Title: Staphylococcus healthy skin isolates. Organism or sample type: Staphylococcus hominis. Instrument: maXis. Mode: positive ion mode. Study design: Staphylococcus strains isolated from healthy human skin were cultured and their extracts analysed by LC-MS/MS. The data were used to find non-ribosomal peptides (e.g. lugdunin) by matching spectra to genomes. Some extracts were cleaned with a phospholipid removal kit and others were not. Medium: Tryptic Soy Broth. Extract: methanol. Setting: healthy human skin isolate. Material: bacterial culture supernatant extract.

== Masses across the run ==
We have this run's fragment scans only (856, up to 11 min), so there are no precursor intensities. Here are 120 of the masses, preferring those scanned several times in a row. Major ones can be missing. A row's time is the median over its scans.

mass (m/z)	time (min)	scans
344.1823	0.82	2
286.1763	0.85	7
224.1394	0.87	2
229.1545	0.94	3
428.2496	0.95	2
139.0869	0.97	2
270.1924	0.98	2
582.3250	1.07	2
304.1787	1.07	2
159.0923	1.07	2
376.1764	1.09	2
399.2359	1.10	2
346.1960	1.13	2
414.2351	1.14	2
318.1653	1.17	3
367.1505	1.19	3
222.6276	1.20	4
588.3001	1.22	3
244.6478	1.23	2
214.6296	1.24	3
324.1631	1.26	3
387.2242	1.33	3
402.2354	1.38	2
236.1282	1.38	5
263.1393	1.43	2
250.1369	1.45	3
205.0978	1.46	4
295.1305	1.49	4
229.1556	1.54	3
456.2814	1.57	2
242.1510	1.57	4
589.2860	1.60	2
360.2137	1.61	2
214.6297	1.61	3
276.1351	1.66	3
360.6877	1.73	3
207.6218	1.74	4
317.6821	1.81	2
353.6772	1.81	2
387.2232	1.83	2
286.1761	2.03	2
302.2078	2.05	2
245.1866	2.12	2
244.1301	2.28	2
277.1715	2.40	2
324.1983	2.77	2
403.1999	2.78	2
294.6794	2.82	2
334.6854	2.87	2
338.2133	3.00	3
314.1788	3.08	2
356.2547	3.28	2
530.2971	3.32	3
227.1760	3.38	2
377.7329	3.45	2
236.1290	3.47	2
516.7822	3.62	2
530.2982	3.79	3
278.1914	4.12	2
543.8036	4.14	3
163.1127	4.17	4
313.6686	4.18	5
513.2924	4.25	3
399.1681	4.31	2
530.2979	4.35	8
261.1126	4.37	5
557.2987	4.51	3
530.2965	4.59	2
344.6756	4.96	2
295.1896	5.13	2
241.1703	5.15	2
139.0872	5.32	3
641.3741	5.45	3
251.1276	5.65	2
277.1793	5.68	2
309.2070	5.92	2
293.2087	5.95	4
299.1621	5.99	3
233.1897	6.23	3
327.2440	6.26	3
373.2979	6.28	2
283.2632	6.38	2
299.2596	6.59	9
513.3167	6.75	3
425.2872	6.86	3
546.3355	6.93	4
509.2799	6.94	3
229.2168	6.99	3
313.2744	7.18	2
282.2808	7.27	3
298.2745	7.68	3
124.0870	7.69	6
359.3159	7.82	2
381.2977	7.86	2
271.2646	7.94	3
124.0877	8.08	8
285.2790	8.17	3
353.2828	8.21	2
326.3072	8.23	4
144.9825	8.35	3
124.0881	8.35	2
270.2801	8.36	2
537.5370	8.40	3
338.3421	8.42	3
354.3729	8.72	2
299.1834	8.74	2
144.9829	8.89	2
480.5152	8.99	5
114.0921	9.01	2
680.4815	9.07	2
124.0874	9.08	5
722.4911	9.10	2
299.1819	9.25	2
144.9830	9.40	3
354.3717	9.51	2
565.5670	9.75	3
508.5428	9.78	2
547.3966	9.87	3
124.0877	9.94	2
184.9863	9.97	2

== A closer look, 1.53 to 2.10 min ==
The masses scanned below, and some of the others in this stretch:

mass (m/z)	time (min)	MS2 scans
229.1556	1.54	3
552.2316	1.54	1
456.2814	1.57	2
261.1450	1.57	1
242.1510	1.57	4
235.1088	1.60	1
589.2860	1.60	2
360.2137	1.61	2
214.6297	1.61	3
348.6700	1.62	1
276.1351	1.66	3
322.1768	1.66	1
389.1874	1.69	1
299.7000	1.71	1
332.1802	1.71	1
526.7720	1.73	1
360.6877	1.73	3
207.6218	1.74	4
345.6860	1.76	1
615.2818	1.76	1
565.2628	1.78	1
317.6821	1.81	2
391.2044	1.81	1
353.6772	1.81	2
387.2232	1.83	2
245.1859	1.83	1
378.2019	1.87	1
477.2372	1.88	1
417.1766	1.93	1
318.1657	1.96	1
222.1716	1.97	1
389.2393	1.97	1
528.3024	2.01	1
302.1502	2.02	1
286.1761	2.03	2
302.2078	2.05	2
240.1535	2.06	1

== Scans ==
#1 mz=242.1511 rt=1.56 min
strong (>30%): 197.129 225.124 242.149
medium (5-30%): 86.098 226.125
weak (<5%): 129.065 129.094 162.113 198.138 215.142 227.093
Likely CC(C)CC1NC(=O)C(CCC(N)=O)NC1=O or a close isomer (C11H19N3O3, [M+H]+).
Peak assignments:
- m/z 129.065 C5H9N2O2+
- m/z 197.129 C10H17N2O2+ loss of CH3NO
- m/z 225.124 C11H17N2O3+ loss of NH3
- m/z 242.149 C11H20N3O3+ (precursor)

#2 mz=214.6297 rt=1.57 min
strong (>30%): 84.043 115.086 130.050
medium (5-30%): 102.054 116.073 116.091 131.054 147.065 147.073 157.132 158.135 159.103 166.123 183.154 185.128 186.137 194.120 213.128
Formula: undetermined. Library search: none.

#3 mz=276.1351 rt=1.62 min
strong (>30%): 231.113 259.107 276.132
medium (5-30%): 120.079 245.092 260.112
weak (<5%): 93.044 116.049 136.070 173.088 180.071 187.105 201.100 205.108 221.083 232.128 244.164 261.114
Tentatively Cyclo(S-Phe-S-Gln), NC(=O)CCC1NC(=O)C(Cc2ccccc2)NC1=O or a related isomer (C14H17N3O3, [M+H]+).
Peak assignments:
- m/z 120.079 C8H10N+
- m/z 231.113 C13H15N2O2+ loss of CH3NO
- m/z 245.092 C13H13N2O3+ loss of CH5N
- m/z 259.107 C14H15N2O3+ loss of NH3
- m/z 276.132 C14H18N3O3+ (precursor)

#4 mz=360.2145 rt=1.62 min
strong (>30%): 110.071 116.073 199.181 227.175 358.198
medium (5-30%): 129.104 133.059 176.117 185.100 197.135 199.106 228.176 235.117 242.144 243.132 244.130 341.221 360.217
Likely formula C16H29N3O6 ([M+H]+, ion C16H30N3O6+). A better scan would help confirm this.
Chance of each structure for C16H29N3O6 [M+H]+:
- Leu-Leu-Asp, CC(C)CC(N)C(=O)NC(CC(C)C)C(=O)NC(CC(=O)O)C(=O)O (0.10)
- Ile-Ile-Asp, CCC(C)C(N)C(=O)NC(C(=O)NC(CC(=O)O)C(=O)O)C(C)CC (0.09)
- Leu-Ile-Asp, CCC(C)C(NC(=O)C(N)CC(C)C)C(=O)NC(CC(=O)O)C(=O)O (0.09)
- Ile-Leu-Asp, CCC(C)C(N)C(=O)NC(CC(C)C)C(=O)NC(CC(=O)O)C(=O)O (0.09)
- not listed (0.63)
Peak assignments:
- m/z 110.071 C5H8N3+
- m/z 129.104 C6H13N2O+
- m/z 133.059 C4H9N2O3+
- m/z 176.117 C10H14N3+
- m/z 199.106 C9H15N2O3+
- m/z 199.181 C11H23N2O+
- m/z 227.175 C12H23N2O2+
- m/z 235.117 C10H19O6+
- m/z 243.132 C11H19N2O4+
- m/z 244.130 C10H18N3O4+

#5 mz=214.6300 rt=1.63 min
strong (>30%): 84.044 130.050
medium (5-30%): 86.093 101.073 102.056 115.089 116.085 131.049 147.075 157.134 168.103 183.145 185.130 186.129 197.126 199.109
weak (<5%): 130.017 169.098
Formula: undetermined. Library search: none.

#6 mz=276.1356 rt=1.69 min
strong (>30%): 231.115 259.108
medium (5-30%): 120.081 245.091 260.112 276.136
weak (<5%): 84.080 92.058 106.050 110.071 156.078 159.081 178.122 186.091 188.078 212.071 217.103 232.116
Tentatively Cyclo(S-Phe-S-Gln), NC(=O)CCC1NC(=O)C(Cc2ccccc2)NC1=O or a related isomer (C14H17N3O3, [M+H]+).
Peak assignments:
- m/z 120.081 C8H10N+
- m/z 186.091 C12H12NO+ loss of C2H6N2O2
- m/z 231.115 C13H15N2O2+ loss of CH3NO
- m/z 245.091 C13H13N2O3+ loss of CH5N
- m/z 259.108 C14H15N2O3+ loss of NH3
- m/z 276.136 C14H18N3O3+ (precursor)

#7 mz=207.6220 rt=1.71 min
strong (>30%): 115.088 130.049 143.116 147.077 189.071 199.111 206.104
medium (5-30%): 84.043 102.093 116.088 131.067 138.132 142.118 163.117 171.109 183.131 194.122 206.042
Formula: undetermined. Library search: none.

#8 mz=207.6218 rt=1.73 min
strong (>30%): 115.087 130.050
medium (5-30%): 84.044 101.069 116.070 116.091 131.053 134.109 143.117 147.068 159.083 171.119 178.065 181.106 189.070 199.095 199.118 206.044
Formula: undetermined. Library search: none.

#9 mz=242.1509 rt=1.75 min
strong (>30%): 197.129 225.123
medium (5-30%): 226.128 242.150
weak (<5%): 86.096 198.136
Likely CC(C)CC1NC(=O)C(CCC(N)=O)NC1=O or a close isomer (C11H19N3O3, [M+H]+).
Peak assignments:
- m/z 86.096 C5H12N+
- m/z 197.129 C10H17N2O2+ loss of CH3NO
- m/z 225.123 C11H17N2O3+ loss of NH3
- m/z 242.150 C11H20N3O3+ (precursor)

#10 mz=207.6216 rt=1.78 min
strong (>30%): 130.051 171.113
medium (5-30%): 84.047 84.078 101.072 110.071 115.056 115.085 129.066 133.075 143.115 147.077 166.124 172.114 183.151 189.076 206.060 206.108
Formula: undetermined. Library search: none.

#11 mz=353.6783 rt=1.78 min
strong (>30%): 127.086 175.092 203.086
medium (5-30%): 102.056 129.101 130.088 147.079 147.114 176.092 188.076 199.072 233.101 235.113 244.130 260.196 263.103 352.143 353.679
By mass alone: 102.056 C4H8NO2+. Formula: undetermined. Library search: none.

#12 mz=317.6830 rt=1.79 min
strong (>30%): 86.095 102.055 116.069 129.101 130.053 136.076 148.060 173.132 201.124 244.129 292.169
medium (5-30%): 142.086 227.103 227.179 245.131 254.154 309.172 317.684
By mass alone: 116.069 C5H10NO2+, 102.055 C4H8NO2+, 86.095 C5H12N+. Formula: undetermined. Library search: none.

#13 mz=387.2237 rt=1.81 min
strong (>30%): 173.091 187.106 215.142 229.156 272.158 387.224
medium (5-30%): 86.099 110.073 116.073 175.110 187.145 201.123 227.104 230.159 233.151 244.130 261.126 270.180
Likely formula C17H30N4O6 ([M+H]+, ion C17H31N4O6+).
Peak assignments:
- m/z 173.091 C7H13N2O3+
- m/z 187.106 C8H15N2O3+
- m/z 187.145 C9H19N2O2+
- m/z 201.123 C9H17N2O3+
- m/z 215.142 C15H19O+
- m/z 261.126 C14H17N2O3+
- m/z 270.180 C13H24N3O3+
- m/z 272.158 C12H22N3O4+
- m/z 387.224 C17H31N4O6+ (precursor)

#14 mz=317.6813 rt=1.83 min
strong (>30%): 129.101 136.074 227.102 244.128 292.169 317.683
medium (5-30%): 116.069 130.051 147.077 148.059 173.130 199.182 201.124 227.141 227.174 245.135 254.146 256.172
By mass alone: 116.069 C5H10NO2+. Formula: undetermined. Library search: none.

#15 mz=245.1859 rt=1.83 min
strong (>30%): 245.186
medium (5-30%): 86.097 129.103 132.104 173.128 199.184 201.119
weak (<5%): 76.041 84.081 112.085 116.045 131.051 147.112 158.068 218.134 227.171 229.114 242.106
Likely formula C12H24N2O3 ([M+H]+, ion C12H25N2O3+). Likely class: Carboxylic acids and derivatives.
Peak assignments:
- m/z 76.041 C2H6NO2+
- m/z 84.081 C5H10N+
- m/z 86.097 C5H12N+
- m/z 129.103 C6H13N2O+
- m/z 131.051 C9H7O+
- m/z 132.104 C6H14NO2+
- m/z 147.112 C6H15N2O2+ loss of C6H10O
- m/z 173.128 C8H17N2O2+ loss of C4H8O
- m/z 245.186 C12H25N2O3+ (precursor)

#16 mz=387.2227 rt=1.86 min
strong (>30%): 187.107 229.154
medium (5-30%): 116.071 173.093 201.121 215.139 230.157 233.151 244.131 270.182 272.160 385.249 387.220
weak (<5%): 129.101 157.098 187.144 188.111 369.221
Likely formula C17H30N4O6 ([M+H]+, ion C17H31N4O6+).
Peak assignments:
- m/z 116.071 C5H10NO2+
- m/z 129.101 C6H13N2O+
- m/z 157.098 C7H13N2O2+
- m/z 173.093 C7H13N2O3+
- m/z 187.107 C8H15N2O3+
- m/z 187.144 C9H19N2O2+
- m/z 201.121 C9H17N2O3+
- m/z 215.139 C10H19N2O3+
- m/z 229.154 C11H21N2O3+
- m/z 270.182 C13H24N3O3+
- m/z 272.160 C12H22N3O4+
- m/z 387.220 C17H31N4O6+ (precursor)

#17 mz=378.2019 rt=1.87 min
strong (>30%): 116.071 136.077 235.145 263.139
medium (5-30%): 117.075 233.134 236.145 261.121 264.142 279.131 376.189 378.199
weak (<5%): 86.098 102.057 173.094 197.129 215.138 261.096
Tentatively Val-Tyr-Pro, CC(C)C(N)C(=O)NC(Cc1ccc(O)cc1)C(=O)N1CCCC1C(=O)O or a related isomer (C19H27N3O5, [M+H]+).
Chance of each structure for C19H27N3O5 [M+H]+:
- Val-Tyr-Pro, CC(C)C(N)C(=O)NC(Cc1ccc(O)cc1)C(=O)N1CCCC1C(=O)O (0.13)
- Tyr-Val-Pro, CC(C)C(NC(=O)C(N)Cc1ccc(O)cc1)C(=O)N1CCCC1C(=O)O (0.04)
- not listed (0.83)
Peak assignments:
- m/z 116.071 C5H10NO2+
- m/z 136.077 C8H10NO+
- m/z 173.094 C7H13N2O3+
- m/z 233.134 C18H17+
- m/z 236.145 C17H18N+
- m/z 261.121 C14H17N2O3+
- m/z 263.139 C14H19N2O3+
- m/z 279.131 C14H19N2O4+ loss of C5H9NO
- m/z 378.199 C19H28N3O5+ (precursor)

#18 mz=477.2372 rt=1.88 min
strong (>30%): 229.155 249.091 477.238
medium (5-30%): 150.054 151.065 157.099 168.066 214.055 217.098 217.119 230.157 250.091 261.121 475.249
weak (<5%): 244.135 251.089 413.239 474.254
Likely formula C20H36N4O7S ([M+H]+, ion C20H37N4O7S+).
Chance of each structure for C20H36N4O7S [M+H]+:
- CCC(C)C(NC(=O)C1CCCN1C(=O)C(CCS(C)=O)NC(=O)C(N)C(C)O)C(=O)O (in silico) (0.08)
- CC(C)CC(NC(=O)C1CCCN1C(=O)C(CCS(C)=O)NC(=O)C(N)C(C)O)C(=O)O (in silico) (0.03)
- not listed (0.89)
Peak assignments:
- m/z 150.054 C8H8NO2+
- m/z 157.099 C12H13+
- m/z 168.066 C8H10NO3+
- m/z 214.055 C9H12NO3S+
- m/z 217.119 C9H17N2O4+
- m/z 229.155 C11H21N2O3+
- m/z 477.238 C20H37N4O7S+ (precursor)

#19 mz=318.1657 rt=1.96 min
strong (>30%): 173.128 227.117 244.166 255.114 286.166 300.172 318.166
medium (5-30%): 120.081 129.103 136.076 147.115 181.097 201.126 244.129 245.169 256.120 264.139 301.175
Likely formula C13H23N3O6 ([M+H]+, ion C13H24N3O6+). A better scan would help confirm this.
Peak assignments:
- m/z 120.081 C8H10N+
- m/z 129.103 C6H13N2O+
- m/z 136.076 C8H10NO+
- m/z 173.128 C8H17N2O2+
- m/z 181.097 C9H13N2O2+
- m/z 244.129 C10H18N3O4+ loss of C3H6O2
- m/z 244.166 C11H22N3O3+ loss of C2H2O3
- m/z 318.166 C13H24N3O6+ (precursor)

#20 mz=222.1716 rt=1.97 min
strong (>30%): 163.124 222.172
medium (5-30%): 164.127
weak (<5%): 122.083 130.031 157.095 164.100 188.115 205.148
Formula: undetermined. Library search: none.

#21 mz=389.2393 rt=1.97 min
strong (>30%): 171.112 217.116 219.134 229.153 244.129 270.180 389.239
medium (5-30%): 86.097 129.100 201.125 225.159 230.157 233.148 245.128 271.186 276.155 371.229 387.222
Likely formula C17H32N4O6 ([M+H]+, ion C17H33N4O6+).
Peak assignments:
- m/z 86.097 C5H12N+
- m/z 171.112 C8H15N2O2+
- m/z 217.116 C9H17N2O4+
- m/z 219.134 C9H19N2O4+
- m/z 225.159 C12H21N2O2+
- m/z 229.153 C11H21N2O3+
- m/z 233.148 C10H21N2O4+
- m/z 244.129 C10H18N3O4+
- m/z 245.128 C14H17N2O2+
- m/z 270.180 C13H24N3O3+
- m/z 276.155 C11H22N3O5+
- m/z 371.229 C17H31N4O5+ loss of H2O
- m/z 389.239 C17H33N4O6+ (precursor)

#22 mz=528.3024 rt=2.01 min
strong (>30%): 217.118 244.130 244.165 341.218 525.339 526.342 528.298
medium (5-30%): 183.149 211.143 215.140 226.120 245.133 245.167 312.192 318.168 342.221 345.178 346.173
Likely formula C24H41N5O8 ([M+H]+, ion C24H42N5O8+). A better scan would help confirm this.
Chance of each structure for C24H41N5O8 [M+H]+:
- CCC(C)C(NC(=O)C1CCCN1)C(=O)NC(C(=O)N1CCCC1C(=O)NC(C(=O)O)C(C)O)C(C)O (in silico) (0.06)
- CC(C)CC(NC(=O)C1CCCN1)C(=O)NC(C(=O)N1CCCC1C(=O)NC(C(=O)O)C(C)O)C(C)O (in silico) (0.04)
- not listed (0.90)
Peak assignments:
- m/z 183.149 C10H19N2O+
- m/z 211.143 C11H19N2O2+
- m/z 215.140 C10H19N2O3+
- m/z 217.118 C9H17N2O4+
- m/z 244.130 C10H18N3O4+
- m/z 244.165 C11H22N3O3+
- m/z 312.192 C15H26N3O4+
- m/z 345.178 C14H25N4O6+
- m/z 346.173 C13H24N5O6+
- m/z 528.298 C24H42N5O8+ (precursor)

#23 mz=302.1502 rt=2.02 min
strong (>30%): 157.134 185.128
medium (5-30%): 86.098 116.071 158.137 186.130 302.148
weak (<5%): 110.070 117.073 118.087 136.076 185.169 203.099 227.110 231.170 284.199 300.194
By mass alone: 116.071 C5H10NO2+, 86.098 C5H12N+. Formula candidates: C16H20N3O3+ 0.45. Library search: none.

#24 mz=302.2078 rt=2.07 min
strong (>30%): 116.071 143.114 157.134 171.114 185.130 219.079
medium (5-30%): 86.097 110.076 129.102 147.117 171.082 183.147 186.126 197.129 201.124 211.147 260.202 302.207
Likely formula C14H27N3O4 ([M+H]+, ion C14H28N3O4+). A better scan would help confirm this.
Chance of each structure for C14H27N3O4 [M+H]+:
- Ala-Leu-Val, CC(C)CC(NC(=O)C(C)N)C(=O)NC(C(=O)O)C(C)C (0.16)
- Ala-Ile-Val, CCC(C)C(NC(=O)C(C)N)C(=O)NC(C(=O)O)C(C)C (0.08)
- Ala-Val-Leu, CC(C)CC(NC(=O)C(NC(=O)C(C)N)C(C)C)C(=O)O (0.03)
- not listed (0.73)
Peak assignments:
- m/z 86.097 C5H12N+
- m/z 116.071 C5H10NO2+
- m/z 129.102 C6H13N2O+
- m/z 147.117 C11H15+
- m/z 157.134 C8H17N2O+
- m/z 171.114 C8H15N2O2+
- m/z 183.147 C10H19N2O+
- m/z 185.130 C9H17N2O2+
- m/z 186.126 C13H16N+
- m/z 197.129 C10H17N2O2+
- m/z 201.124 C9H17N2O3+
- m/z 302.207 C14H28N3O4+ (precursor)

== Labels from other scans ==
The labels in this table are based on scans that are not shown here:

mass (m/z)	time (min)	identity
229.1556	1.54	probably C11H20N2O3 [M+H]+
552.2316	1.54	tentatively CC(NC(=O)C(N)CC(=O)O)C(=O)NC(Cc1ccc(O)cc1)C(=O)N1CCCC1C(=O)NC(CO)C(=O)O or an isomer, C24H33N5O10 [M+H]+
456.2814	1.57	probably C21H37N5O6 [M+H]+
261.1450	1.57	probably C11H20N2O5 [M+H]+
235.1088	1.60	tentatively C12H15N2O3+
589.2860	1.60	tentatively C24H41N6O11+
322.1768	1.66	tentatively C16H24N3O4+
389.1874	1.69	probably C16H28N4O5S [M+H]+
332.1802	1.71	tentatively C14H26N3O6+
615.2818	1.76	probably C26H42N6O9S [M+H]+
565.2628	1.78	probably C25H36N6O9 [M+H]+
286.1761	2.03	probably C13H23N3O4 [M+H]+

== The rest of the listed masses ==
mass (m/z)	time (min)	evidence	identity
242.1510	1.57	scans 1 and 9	likely CC(C)CC1NC(=O)C(CCC(N)=O)NC1=O or an isomer, C11H19N3O3 [M+H]+
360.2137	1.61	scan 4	probably C16H29N3O6 [M+H]+
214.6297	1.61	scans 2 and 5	unlabelled
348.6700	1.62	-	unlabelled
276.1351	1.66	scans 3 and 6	tentatively Cyclo(S-Phe-S-Gln) or an isomer, C14H17N3O3 [M+H]+
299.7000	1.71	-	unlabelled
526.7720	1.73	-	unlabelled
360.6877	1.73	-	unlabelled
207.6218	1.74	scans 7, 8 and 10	unlabelled
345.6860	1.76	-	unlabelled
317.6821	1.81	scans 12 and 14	unlabelled
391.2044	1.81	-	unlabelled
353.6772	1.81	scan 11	unlabelled
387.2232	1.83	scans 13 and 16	probably C17H30N4O6 [M+H]+
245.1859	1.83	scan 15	probably C12H24N2O3 [M+H]+
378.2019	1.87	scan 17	tentatively Val-Tyr-Pro or an isomer, C19H27N3O5 [M+H]+
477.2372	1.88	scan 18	probably C20H36N4O7S [M+H]+
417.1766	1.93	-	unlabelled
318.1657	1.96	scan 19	probably C13H23N3O6 [M+H]+
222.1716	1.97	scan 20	unlabelled
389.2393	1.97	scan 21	probably C17H32N4O6 [M+H]+
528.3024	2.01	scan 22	probably C24H41N5O8 [M+H]+
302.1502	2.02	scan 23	unlabelled
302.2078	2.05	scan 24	probably C14H27N3O4 [M+H]+
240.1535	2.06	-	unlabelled